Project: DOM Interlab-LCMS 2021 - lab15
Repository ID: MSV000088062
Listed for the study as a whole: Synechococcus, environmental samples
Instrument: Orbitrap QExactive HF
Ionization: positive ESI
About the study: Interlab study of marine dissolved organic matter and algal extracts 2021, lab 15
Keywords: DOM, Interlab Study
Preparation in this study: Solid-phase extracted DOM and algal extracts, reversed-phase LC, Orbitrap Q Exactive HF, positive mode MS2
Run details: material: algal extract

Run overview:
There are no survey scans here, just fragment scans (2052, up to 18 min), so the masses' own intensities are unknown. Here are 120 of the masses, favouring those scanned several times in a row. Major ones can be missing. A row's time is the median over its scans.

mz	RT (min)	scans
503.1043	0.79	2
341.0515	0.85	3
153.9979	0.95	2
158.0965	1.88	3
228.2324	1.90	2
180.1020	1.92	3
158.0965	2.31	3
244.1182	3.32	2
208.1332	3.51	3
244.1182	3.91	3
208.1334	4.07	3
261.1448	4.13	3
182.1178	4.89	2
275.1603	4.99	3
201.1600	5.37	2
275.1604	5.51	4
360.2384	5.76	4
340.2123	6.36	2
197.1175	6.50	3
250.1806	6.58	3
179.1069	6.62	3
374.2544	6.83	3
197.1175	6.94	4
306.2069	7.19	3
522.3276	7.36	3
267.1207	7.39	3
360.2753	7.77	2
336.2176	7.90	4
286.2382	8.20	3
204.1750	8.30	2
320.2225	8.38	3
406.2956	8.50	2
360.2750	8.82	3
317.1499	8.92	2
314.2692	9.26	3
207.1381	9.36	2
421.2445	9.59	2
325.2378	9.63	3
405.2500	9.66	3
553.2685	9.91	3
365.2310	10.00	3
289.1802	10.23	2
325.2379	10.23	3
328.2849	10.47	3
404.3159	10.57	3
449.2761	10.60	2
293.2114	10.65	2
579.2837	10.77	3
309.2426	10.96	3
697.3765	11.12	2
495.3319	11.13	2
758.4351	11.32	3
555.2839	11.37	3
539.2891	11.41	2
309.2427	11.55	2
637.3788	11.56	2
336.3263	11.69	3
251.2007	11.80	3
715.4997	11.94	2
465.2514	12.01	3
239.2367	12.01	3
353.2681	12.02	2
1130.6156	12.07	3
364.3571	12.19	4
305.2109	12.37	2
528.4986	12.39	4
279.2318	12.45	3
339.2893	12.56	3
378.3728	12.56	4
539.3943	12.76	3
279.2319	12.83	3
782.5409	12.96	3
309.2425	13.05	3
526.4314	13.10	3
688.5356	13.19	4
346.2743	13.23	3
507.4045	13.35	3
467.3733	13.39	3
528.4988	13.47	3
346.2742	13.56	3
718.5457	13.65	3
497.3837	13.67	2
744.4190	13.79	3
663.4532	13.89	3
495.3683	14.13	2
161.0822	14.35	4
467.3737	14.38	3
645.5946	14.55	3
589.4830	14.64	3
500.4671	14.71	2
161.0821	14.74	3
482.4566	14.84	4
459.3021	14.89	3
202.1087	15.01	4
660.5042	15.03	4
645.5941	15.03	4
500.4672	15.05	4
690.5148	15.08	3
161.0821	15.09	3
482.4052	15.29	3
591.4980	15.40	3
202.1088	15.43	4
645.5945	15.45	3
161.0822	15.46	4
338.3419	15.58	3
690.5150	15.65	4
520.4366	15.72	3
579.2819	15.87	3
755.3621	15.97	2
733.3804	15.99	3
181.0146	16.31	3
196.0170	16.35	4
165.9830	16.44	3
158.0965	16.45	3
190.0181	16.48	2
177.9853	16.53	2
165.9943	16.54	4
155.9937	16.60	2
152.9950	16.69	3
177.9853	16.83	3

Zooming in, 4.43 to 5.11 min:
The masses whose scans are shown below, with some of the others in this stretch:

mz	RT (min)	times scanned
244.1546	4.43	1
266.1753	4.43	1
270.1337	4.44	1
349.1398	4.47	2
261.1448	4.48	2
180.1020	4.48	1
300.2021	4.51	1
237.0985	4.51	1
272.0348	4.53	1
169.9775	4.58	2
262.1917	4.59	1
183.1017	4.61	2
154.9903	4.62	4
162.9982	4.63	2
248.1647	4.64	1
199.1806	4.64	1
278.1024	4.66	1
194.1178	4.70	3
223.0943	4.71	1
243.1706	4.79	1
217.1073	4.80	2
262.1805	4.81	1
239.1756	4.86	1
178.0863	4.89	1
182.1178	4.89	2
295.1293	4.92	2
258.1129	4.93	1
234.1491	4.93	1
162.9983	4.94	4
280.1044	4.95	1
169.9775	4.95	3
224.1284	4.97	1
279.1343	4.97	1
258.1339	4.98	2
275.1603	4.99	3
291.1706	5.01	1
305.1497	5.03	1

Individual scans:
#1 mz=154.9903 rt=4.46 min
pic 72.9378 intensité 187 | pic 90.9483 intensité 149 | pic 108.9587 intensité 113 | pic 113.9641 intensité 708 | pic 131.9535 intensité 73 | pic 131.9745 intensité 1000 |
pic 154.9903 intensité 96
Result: Reads as inorganic or metal-containing ion. (p = 0.80)

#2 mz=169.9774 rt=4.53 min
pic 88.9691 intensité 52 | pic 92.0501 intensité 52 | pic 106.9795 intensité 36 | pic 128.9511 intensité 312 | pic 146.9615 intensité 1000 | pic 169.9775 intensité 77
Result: Reads as inorganic or metal-containing ion. (p = 0.80)

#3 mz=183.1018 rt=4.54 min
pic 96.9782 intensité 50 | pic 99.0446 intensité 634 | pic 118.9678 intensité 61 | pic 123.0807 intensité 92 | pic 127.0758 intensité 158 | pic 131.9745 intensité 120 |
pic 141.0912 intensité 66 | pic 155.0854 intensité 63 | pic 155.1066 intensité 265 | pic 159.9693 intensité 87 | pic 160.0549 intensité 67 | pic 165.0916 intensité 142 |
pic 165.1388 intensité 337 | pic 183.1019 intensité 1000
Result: Ion formula probably C10H15O3+. The call may need more than this one scan. (p = 0.84).
Peak formulas, by exact mass:
183.1019 = C10H15O3+ (precursor)
165.0916 = C10H13O2+
155.1066 = C9H15O2+
141.0912 = C8H13O2+
127.0758 = C7H11O2+
123.0807 = C8H11O+
99.0446 = C5H7O2+

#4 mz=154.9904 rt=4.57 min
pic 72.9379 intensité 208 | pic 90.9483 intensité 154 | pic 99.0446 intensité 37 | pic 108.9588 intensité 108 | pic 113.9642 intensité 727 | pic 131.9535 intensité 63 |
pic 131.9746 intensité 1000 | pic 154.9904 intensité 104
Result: Reads as inorganic or metal-containing ion. (p = 0.80)

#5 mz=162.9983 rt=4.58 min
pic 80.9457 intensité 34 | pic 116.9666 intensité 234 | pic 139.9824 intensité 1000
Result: Reads as inorganic or metal-containing ion. (p = 0.80)

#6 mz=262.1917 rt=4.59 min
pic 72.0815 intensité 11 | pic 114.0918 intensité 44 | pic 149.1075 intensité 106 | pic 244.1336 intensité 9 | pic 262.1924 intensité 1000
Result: Ion formula probably C15H24N3O+. (p = 0.57).
Peak formulas, by exact mass:
262.1924 = C15H24N3O+ (precursor)
149.1075 = C9H13N2+
114.0918 = C6H12NO+
72.0815 = C4H10N+

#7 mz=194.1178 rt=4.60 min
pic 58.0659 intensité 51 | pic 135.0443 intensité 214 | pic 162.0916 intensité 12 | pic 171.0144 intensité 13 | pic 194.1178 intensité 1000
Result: Tentatively (4-carboxyphenyl)methyl-trimethylazanium, C[N+](C)(C)Cc1ccc(C(=O)O)cc1 or a related isomer (C11H16NO2, [M]+). (p = 0.52).
Candidates for C11H16NO2 [M]+, with the chance of each:
(4-carboxyphenyl)methyl-trimethylazanium, C[N+](C)(C)Cc1ccc(C(=O)O)cc1 0.34
(3-carboxyphenyl)methyl-trimethylazanium, C[N+](C)(C)Cc1cccc(C(=O)O)c1 0.06
something else 0.60
Peak formulas, by exact mass:
194.1178 = C11H16NO2+ (precursor)
162.0916 = C10H12NO+
135.0443 = C8H7O2+
58.0659 = C3H8N+

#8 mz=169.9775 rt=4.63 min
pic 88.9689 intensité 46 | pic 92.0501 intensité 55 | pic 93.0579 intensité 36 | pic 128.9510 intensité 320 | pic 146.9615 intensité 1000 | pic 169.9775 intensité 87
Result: Reads as inorganic or metal-containing ion. (p = 0.80)

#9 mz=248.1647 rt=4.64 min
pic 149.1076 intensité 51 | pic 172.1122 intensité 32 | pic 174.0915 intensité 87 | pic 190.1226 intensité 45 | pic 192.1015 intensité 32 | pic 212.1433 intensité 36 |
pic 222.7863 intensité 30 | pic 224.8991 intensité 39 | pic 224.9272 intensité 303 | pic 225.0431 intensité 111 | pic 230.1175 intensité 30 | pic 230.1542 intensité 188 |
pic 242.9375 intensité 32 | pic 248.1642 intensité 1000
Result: The ion is C15H22NO2+.

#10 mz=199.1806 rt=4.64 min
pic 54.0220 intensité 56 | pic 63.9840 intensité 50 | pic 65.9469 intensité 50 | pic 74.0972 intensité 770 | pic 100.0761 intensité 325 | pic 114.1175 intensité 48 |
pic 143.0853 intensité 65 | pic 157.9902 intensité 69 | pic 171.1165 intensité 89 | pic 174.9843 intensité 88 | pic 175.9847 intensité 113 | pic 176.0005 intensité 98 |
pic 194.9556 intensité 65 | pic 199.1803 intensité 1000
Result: Likely formula C11H22N2O ([M+H]+, ion C11H23N2O+). (p = 0.73).
Candidates for C11H22N2O [M+H]+, with the chance of each:
3-cyclohexyl-1,1-diethylurea, CCN(CC)C(=O)NC1CCCCC1 0.35
something else 0.65
Peak formulas, by exact mass:
199.1803 = C11H23N2O+ (precursor)
100.0761 = C5H10NO+
74.0972 = C4H12N+

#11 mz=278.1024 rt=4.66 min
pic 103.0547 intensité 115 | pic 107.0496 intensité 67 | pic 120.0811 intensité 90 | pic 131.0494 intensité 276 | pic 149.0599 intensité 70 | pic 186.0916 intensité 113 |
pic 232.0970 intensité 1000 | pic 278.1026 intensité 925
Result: Likely formula C14H15NO5 ([M+H]+, ion C14H16NO5+). (p = 0.86). Class: Carboxylic acids and derivatives.
Candidates, with the chance of each:
O=C(O)C1CCC(=O)N1C(Cc1ccccc1)C(=O)O as [M+H]+ (in silico) 0.17
2-[[(1R)-1-carboxy-2-phenylethyl]amino]pentanedioic acid, O=C(O)CCC(NC(Cc1ccccc1)C(=O)O)C(=O)O as [M+H-H2O]+ 0.07
O=C(O)C1CC(=O)N(C(Cc2ccccc2)C(=O)O)C1 as [M+H]+ 0.05
CC(=CC(=O)O)C(=O)NC(Cc1ccccc1)C(=O)O as [M+H]+ 0.04
something else 0.67
Peak formulas, by exact mass:
278.1026 = C14H16NO5+ (precursor)
232.0970 = C13H14NO3+
186.0916 = C12H12NO+
149.0599 = C9H9O2+
131.0494 = C9H7O+
120.0811 = C8H10N+
107.0496 = C7H7O+
103.0547 = C8H7+

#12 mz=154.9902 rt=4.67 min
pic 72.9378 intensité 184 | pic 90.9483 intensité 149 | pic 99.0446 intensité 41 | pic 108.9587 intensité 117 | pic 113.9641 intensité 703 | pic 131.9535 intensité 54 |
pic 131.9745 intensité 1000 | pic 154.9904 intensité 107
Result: Reads as inorganic or metal-containing ion. (p = 0.80)

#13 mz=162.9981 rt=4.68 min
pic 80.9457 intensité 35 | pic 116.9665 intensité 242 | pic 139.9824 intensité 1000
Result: Reads as inorganic or metal-containing ion. (p = 0.80)

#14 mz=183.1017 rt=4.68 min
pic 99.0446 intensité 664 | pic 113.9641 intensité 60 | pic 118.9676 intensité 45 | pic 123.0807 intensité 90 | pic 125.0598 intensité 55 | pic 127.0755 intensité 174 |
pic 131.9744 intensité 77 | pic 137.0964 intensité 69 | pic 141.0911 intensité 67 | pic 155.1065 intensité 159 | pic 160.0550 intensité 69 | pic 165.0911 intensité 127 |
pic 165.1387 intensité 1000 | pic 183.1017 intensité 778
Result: Ion formula probably C10H15O3+. The call may need more than this one scan. (p = 0.84).
Peak formulas, by exact mass:
183.1017 = C10H15O3+ (precursor)
165.0911 = C10H13O2+
155.1065 = C9H15O2+
141.0911 = C8H13O2+
137.0964 = C9H13O+
127.0755 = C7H11O2+
125.0598 = C7H9O2+
123.0807 = C8H11O+
99.0446 = C5H7O2+

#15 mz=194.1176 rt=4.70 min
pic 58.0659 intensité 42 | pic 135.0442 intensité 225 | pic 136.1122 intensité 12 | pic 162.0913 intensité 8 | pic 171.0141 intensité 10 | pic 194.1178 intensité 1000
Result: Tentatively (4-carboxyphenyl)methyl-trimethylazanium, C[N+](C)(C)Cc1ccc(C(=O)O)cc1 or a related isomer (C11H16NO2, [M]+). (p = 0.52).
Candidates for C11H16NO2 [M]+, with the chance of each:
(4-carboxyphenyl)methyl-trimethylazanium, C[N+](C)(C)Cc1ccc(C(=O)O)cc1 0.34
(3-carboxyphenyl)methyl-trimethylazanium, C[N+](C)(C)Cc1cccc(C(=O)O)c1 0.06
something else 0.60
Peak formulas, by exact mass:
194.1178 = C11H16NO2+ (precursor)
136.1122 = C9H14N+
135.0442 = C8H7O2+
58.0659 = C3H8N+

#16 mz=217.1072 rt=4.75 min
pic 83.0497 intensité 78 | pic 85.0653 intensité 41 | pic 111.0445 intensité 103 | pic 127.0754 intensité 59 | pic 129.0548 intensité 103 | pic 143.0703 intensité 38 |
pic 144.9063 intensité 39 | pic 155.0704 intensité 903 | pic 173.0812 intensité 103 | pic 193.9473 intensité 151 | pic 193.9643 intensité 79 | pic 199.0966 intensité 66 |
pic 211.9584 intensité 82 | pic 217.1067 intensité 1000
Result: Likely formula C10H16O5 ([M+H]+, ion C10H17O5+). (p = 0.84).
Peak formulas, by exact mass:
217.1067 = C10H17O5+ (precursor)
199.0966 = C10H15O4+
173.0812 = C8H13O4+
155.0704 = C8H11O3+
143.0703 = C7H11O3+
129.0548 = C6H9O3+
127.0754 = C7H11O2+
111.0445 = C6H7O2+
85.0653 = C5H9O+
83.0497 = C5H7O+

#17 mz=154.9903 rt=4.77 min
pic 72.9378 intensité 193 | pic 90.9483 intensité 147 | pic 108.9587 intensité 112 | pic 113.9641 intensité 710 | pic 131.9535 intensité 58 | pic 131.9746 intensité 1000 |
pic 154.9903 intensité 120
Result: Reads as inorganic or metal-containing ion. (p = 0.80)

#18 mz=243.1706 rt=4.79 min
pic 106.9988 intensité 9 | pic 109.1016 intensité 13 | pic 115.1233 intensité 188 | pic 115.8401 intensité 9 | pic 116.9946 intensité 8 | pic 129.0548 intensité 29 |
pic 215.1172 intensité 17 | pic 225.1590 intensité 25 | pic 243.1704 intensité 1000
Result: Likely formula C12H22N2O3 ([M+H]+, ion C12H23N2O3+). (p = 0.87).
Peak formulas, by exact mass:
243.1704 = C12H23N2O3+ (precursor)
129.0548 = C6H9O3+
115.1233 = C6H15N2+
109.1016 = C8H13+

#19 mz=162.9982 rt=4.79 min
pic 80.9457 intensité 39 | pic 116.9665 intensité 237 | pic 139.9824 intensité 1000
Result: Reads as inorganic or metal-containing ion. (p = 0.80)

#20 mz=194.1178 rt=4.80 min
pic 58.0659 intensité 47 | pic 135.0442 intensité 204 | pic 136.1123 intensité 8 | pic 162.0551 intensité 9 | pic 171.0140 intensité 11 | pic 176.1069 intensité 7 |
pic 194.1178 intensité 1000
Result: Tentatively (4-carboxyphenyl)methyl-trimethylazanium, C[N+](C)(C)Cc1ccc(C(=O)O)cc1 or a related isomer (C11H16NO2, [M]+). (p = 0.52).
Candidates for C11H16NO2 [M]+, with the chance of each:
(4-carboxyphenyl)methyl-trimethylazanium, C[N+](C)(C)Cc1ccc(C(=O)O)cc1 0.34
(3-carboxyphenyl)methyl-trimethylazanium, C[N+](C)(C)Cc1cccc(C(=O)O)c1 0.06
something else 0.60
Peak formulas, by exact mass:
194.1178 = C11H16NO2+ (precursor)
135.0442 = C8H7O2+
58.0659 = C3H8N+

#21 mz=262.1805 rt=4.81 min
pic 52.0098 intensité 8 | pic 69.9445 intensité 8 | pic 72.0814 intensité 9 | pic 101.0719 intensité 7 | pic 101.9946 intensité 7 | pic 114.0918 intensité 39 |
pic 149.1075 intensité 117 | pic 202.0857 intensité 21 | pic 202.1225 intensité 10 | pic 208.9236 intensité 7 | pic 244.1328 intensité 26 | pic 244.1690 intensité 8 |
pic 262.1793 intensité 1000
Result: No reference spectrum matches. Formula: undetermined. Low-mass fragments fit 114.0918 C6H12NO+, 72.0814 C4H10N+.

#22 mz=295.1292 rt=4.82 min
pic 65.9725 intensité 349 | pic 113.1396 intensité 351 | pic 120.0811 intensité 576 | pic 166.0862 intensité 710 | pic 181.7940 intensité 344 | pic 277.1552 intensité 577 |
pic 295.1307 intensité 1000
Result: Tentatively Glutamylphenylalanine, NC(CCC(=O)NC(Cc1ccccc1)C(=O)O)C(=O)O (C14H18N2O5, [M+H]+).

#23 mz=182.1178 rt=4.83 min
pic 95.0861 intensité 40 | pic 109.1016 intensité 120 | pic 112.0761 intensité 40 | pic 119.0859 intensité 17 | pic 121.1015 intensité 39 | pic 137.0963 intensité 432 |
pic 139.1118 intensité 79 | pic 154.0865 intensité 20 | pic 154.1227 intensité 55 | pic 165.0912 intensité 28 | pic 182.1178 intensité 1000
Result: Likely formula C10H15NO2 ([M+H]+, ion C10H16NO2+). (p = 0.89).
Peak formulas, by exact mass:
182.1178 = C10H16NO2+ (precursor)
165.0912 = C10H13O2+
154.1227 = C9H16NO+
154.0865 = C8H12NO2+
139.1118 = C9H15O+
137.0963 = C9H13O+
121.1015 = C9H13+
112.0761 = C6H10NO+
109.1016 = C8H13+
95.0861 = C7H11+

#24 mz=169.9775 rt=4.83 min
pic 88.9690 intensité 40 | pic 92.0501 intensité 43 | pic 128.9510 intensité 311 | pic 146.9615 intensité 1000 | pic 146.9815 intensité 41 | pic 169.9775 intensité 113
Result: Reads as inorganic or metal-containing ion. (p = 0.80)

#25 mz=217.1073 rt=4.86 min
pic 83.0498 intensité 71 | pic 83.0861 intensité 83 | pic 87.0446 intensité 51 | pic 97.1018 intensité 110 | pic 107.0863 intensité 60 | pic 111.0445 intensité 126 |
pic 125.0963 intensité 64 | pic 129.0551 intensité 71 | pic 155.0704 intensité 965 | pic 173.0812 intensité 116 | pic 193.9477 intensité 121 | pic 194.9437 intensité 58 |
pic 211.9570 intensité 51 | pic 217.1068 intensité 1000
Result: The ion is C10H17O5+. (p = 0.91).
Peak formulas, by exact mass:
217.1068 = C10H17O5+ (precursor)
173.0812 = C8H13O4+
155.0704 = C8H11O3+
129.0551 = C6H9O3+
125.0963 = C8H13O+
111.0445 = C6H7O2+
107.0863 = C8H11+
97.1018 = C7H13+
87.0446 = C4H7O2+
83.0861 = C6H11+
83.0498 = C5H7O+

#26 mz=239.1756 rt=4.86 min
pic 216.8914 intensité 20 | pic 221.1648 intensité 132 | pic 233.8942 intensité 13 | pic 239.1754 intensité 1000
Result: Likely formula C13H22N2O2 ([M+H]+, ion C13H23N2O2+). (p = 0.72).
Peak formulas, by exact mass:
239.1754 = C13H23N2O2+ (precursor)
221.1648 = C13H21N2O+

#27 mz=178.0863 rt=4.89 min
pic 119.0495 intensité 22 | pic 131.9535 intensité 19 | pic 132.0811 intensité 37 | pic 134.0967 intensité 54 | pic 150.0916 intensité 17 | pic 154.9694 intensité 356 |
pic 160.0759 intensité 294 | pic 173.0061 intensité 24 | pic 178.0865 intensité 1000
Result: The ion is C10H12NO2+. (p = 0.98).
Peak formulas, by exact mass:
178.0865 = C10H12NO2+ (precursor)
160.0759 = C10H10NO+
150.0916 = C9H12NO+
134.0967 = C9H12N+
132.0811 = C9H10N+
119.0495 = C8H7O+

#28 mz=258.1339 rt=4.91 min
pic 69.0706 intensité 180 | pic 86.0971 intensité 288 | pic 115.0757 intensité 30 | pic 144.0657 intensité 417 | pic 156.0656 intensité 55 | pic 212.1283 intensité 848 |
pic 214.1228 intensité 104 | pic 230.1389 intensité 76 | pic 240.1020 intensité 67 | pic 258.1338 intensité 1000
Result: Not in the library, but it fragments like 2-methyl-2-(piperidin-1-yl)propanoic acid (CC(C)(C(=O)O)N1CCCCC1) offset by +86.0004 = +C3H2O3. Likely C12H19NO5, observed as [M+H]+. The formula is firmer than the structure.
Peak formulas, by exact mass:
258.1338 = C12H20NO5+ (precursor)
212.1283 = C11H18NO3+
156.0656 = C7H10NO3+
144.0657 = C6H10NO3+
86.0971 = C5H12N+
69.0706 = C5H9+

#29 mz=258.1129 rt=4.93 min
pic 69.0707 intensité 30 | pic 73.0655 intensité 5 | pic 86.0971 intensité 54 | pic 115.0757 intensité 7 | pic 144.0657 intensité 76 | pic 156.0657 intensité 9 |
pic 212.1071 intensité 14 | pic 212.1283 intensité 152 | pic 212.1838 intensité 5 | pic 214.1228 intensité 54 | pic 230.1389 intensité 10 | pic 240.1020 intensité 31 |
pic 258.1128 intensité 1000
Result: Likely formula C15H15NO3 ([M+H]+, ion C15H16NO3+).

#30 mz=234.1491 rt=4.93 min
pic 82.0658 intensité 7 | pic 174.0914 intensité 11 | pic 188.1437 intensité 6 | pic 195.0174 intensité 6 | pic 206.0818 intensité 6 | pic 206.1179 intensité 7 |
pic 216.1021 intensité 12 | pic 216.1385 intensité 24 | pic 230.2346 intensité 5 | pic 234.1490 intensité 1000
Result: The ion is C14H20NO2+. (p = 0.98).
Peak formulas, by exact mass:
234.1490 = C14H20NO2+ (precursor)
216.1385 = C14H18NO+
206.1179 = C12H16NO2+
188.1437 = C13H18N+
174.0914 = C11H12NO+
82.0658 = C5H8N+

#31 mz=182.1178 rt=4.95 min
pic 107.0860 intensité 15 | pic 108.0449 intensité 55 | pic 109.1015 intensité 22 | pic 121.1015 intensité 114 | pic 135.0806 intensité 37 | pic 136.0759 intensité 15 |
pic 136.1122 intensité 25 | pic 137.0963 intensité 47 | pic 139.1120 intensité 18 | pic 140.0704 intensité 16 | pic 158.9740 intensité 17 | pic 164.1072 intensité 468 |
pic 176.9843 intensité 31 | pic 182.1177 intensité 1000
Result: The ion is C10H16NO2+. (p = 1.00).
Candidates for C10H15NO2 [M+H]+, with the chance of each:
1,8,8-trimethyl-3-azabicyclo[3.2.1]octane-2,4-dione, CC12CCC(C(=O)NC1=O)C2(C)C 0.10
something else 0.90
Peak formulas, by exact mass:
182.1177 = C10H16NO2+ (precursor)
164.1072 = C10H14NO+
137.0963 = C9H13O+
136.1122 = C9H14N+
135.0806 = C9H11O+
121.1015 = C9H13+
109.1015 = C8H13+
108.0449 = C6H6NO+

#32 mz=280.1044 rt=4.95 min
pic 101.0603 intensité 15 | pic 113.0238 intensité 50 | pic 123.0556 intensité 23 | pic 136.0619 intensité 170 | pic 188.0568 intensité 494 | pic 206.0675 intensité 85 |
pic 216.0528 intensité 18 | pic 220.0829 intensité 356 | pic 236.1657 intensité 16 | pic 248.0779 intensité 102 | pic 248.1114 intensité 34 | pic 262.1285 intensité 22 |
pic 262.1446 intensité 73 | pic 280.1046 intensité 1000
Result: Likely formula C11H13N5O4 ([M+H]+, ion C11H14N5O4+). (p = 0.95).
Candidates for C11H13N5O4 [M+H]+, with the chance of each:
COC(=O)CC(Nc1ncnc2nc[nH]c12)C(=O)OC (in silico) 0.17
something else 0.83
Peak formulas, by exact mass:
280.1046 = C11H14N5O4+ (precursor)
248.0779 = C10H10N5O3+
220.0829 = C9H10N5O2+
206.0675 = C8H8N5O2+
188.0568 = C8H6N5O+
136.0619 = C5H6N5+
123.0556 = C6H7N2O+
113.0238 = C5H5O3+

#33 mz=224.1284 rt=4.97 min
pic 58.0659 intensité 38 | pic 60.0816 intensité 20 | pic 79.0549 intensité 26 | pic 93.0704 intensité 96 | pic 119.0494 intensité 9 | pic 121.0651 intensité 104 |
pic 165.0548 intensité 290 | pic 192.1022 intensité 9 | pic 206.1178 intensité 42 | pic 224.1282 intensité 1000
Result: The ion is C12H18NO3+. (p = 1.00).
Peak formulas, by exact mass:
224.1282 = C12H18NO3+ (precursor)
206.1178 = C12H16NO2+
165.0548 = C9H9O3+
121.0651 = C8H9O+
93.0704 = C7H9+
79.0549 = C6H7+
60.0816 = C3H10N+
58.0659 = C3H8N+

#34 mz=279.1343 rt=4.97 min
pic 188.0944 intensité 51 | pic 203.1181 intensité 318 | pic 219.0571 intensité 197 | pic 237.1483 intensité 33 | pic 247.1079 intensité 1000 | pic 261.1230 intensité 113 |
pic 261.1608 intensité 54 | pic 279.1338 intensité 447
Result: Likely formula C14H18N2O4 ([M+H]+, ion C14H19N2O4+). (p = 0.83).
Candidates for C14H18N2O4 [M+H]+, with the chance of each:
COCC(=O)N(c1c(C)cccc1C)N1CCOC1=O 0.18
something else 0.82
Peak formulas, by exact mass:
279.1338 = C14H19N2O4+ (precursor)
247.1079 = C13H15N2O3+
203.1181 = C12H15N2O+

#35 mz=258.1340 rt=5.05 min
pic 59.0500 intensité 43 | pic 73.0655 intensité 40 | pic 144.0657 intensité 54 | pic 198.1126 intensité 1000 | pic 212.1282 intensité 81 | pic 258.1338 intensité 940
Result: The ion is C12H20NO5+. (p = 1.00). Class: Carboxylic acids and derivatives.
Peak formulas, by exact mass:
258.1338 = C12H20NO5+ (precursor)
212.1282 = C11H18NO3+
198.1126 = C10H16NO3+
144.0657 = C6H10NO3+
59.0500 = C3H7O+

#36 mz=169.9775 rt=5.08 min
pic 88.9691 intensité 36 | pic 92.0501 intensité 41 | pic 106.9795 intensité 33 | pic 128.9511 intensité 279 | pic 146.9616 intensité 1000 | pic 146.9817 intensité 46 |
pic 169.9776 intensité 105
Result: Reads as inorganic or metal-containing ion. (p = 0.80)

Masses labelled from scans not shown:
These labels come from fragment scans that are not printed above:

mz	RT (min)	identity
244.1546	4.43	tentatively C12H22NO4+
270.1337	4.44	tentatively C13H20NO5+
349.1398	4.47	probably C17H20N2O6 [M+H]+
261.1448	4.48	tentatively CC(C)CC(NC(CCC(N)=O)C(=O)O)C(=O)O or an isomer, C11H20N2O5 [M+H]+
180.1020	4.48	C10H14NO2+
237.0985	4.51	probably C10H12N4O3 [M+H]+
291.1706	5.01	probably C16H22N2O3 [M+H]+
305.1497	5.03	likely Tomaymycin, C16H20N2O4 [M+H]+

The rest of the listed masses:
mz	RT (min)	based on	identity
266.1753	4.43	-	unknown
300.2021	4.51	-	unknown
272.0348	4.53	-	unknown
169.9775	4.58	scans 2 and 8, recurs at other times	probably an inorganic or metal-containing ion (perhaps background, or a peak's tail)
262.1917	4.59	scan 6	tentatively C15H24N3O+
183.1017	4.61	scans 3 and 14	tentatively C10H15O3+
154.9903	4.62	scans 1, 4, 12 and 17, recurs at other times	probably an inorganic or metal-containing ion (perhaps background, or a peak's tail)
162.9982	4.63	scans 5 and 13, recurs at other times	probably an inorganic or metal-containing ion (perhaps background, or a peak's tail)
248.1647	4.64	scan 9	probably C15H22NO2+
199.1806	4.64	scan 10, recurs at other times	probably C11H22N2O [M+H]+ (perhaps background, or a peak's tail)
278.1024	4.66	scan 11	probably C14H15NO5 [M+H]+
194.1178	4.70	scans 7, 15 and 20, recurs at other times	tentatively (4-carboxyphenyl)methyl-trimethylazanium or an isomer, C11H16NO2 [M]+, usually a lab contaminant (perhaps background, or a peak's tail)
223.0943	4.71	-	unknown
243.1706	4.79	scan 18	probably C12H22N2O3 [M+H]+
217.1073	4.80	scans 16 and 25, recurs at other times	probably C10H16O5 [M+H]+ (perhaps background, or a peak's tail)
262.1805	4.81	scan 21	unknown
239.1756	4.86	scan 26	probably C13H22N2O2 [M+H]+
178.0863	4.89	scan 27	C10H12NO2+
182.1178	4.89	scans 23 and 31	probably C10H15NO2 [M+H]+
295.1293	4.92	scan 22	tentatively Glutamylphenylalanine, C14H18N2O5 [M+H]+
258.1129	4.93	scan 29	probably C15H15NO3 [M+H]+
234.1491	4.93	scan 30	C14H20NO2+
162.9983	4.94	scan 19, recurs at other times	probably an inorganic or metal-containing ion (perhaps background, or a peak's tail)
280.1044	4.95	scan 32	probably C11H13N5O4 [M+H]+
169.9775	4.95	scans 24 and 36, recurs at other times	probably an inorganic or metal-containing ion (perhaps background, or a peak's tail)
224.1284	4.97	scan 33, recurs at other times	C12H18NO3+ (perhaps background, or a peak's tail)
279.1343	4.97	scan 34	probably C14H18N2O4 [M+H]+
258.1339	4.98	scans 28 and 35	probably C12H19NO5 [M+H]+
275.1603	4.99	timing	probably [M+NH4]+ of the molecule that gives 258.1339 (C12H19NO5)

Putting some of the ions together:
- At 4.98 min, 2 masses probably come from one molecule, C12H19NO5: 258.1339 [M+H]+ and 275.1603 [M+NH4]+.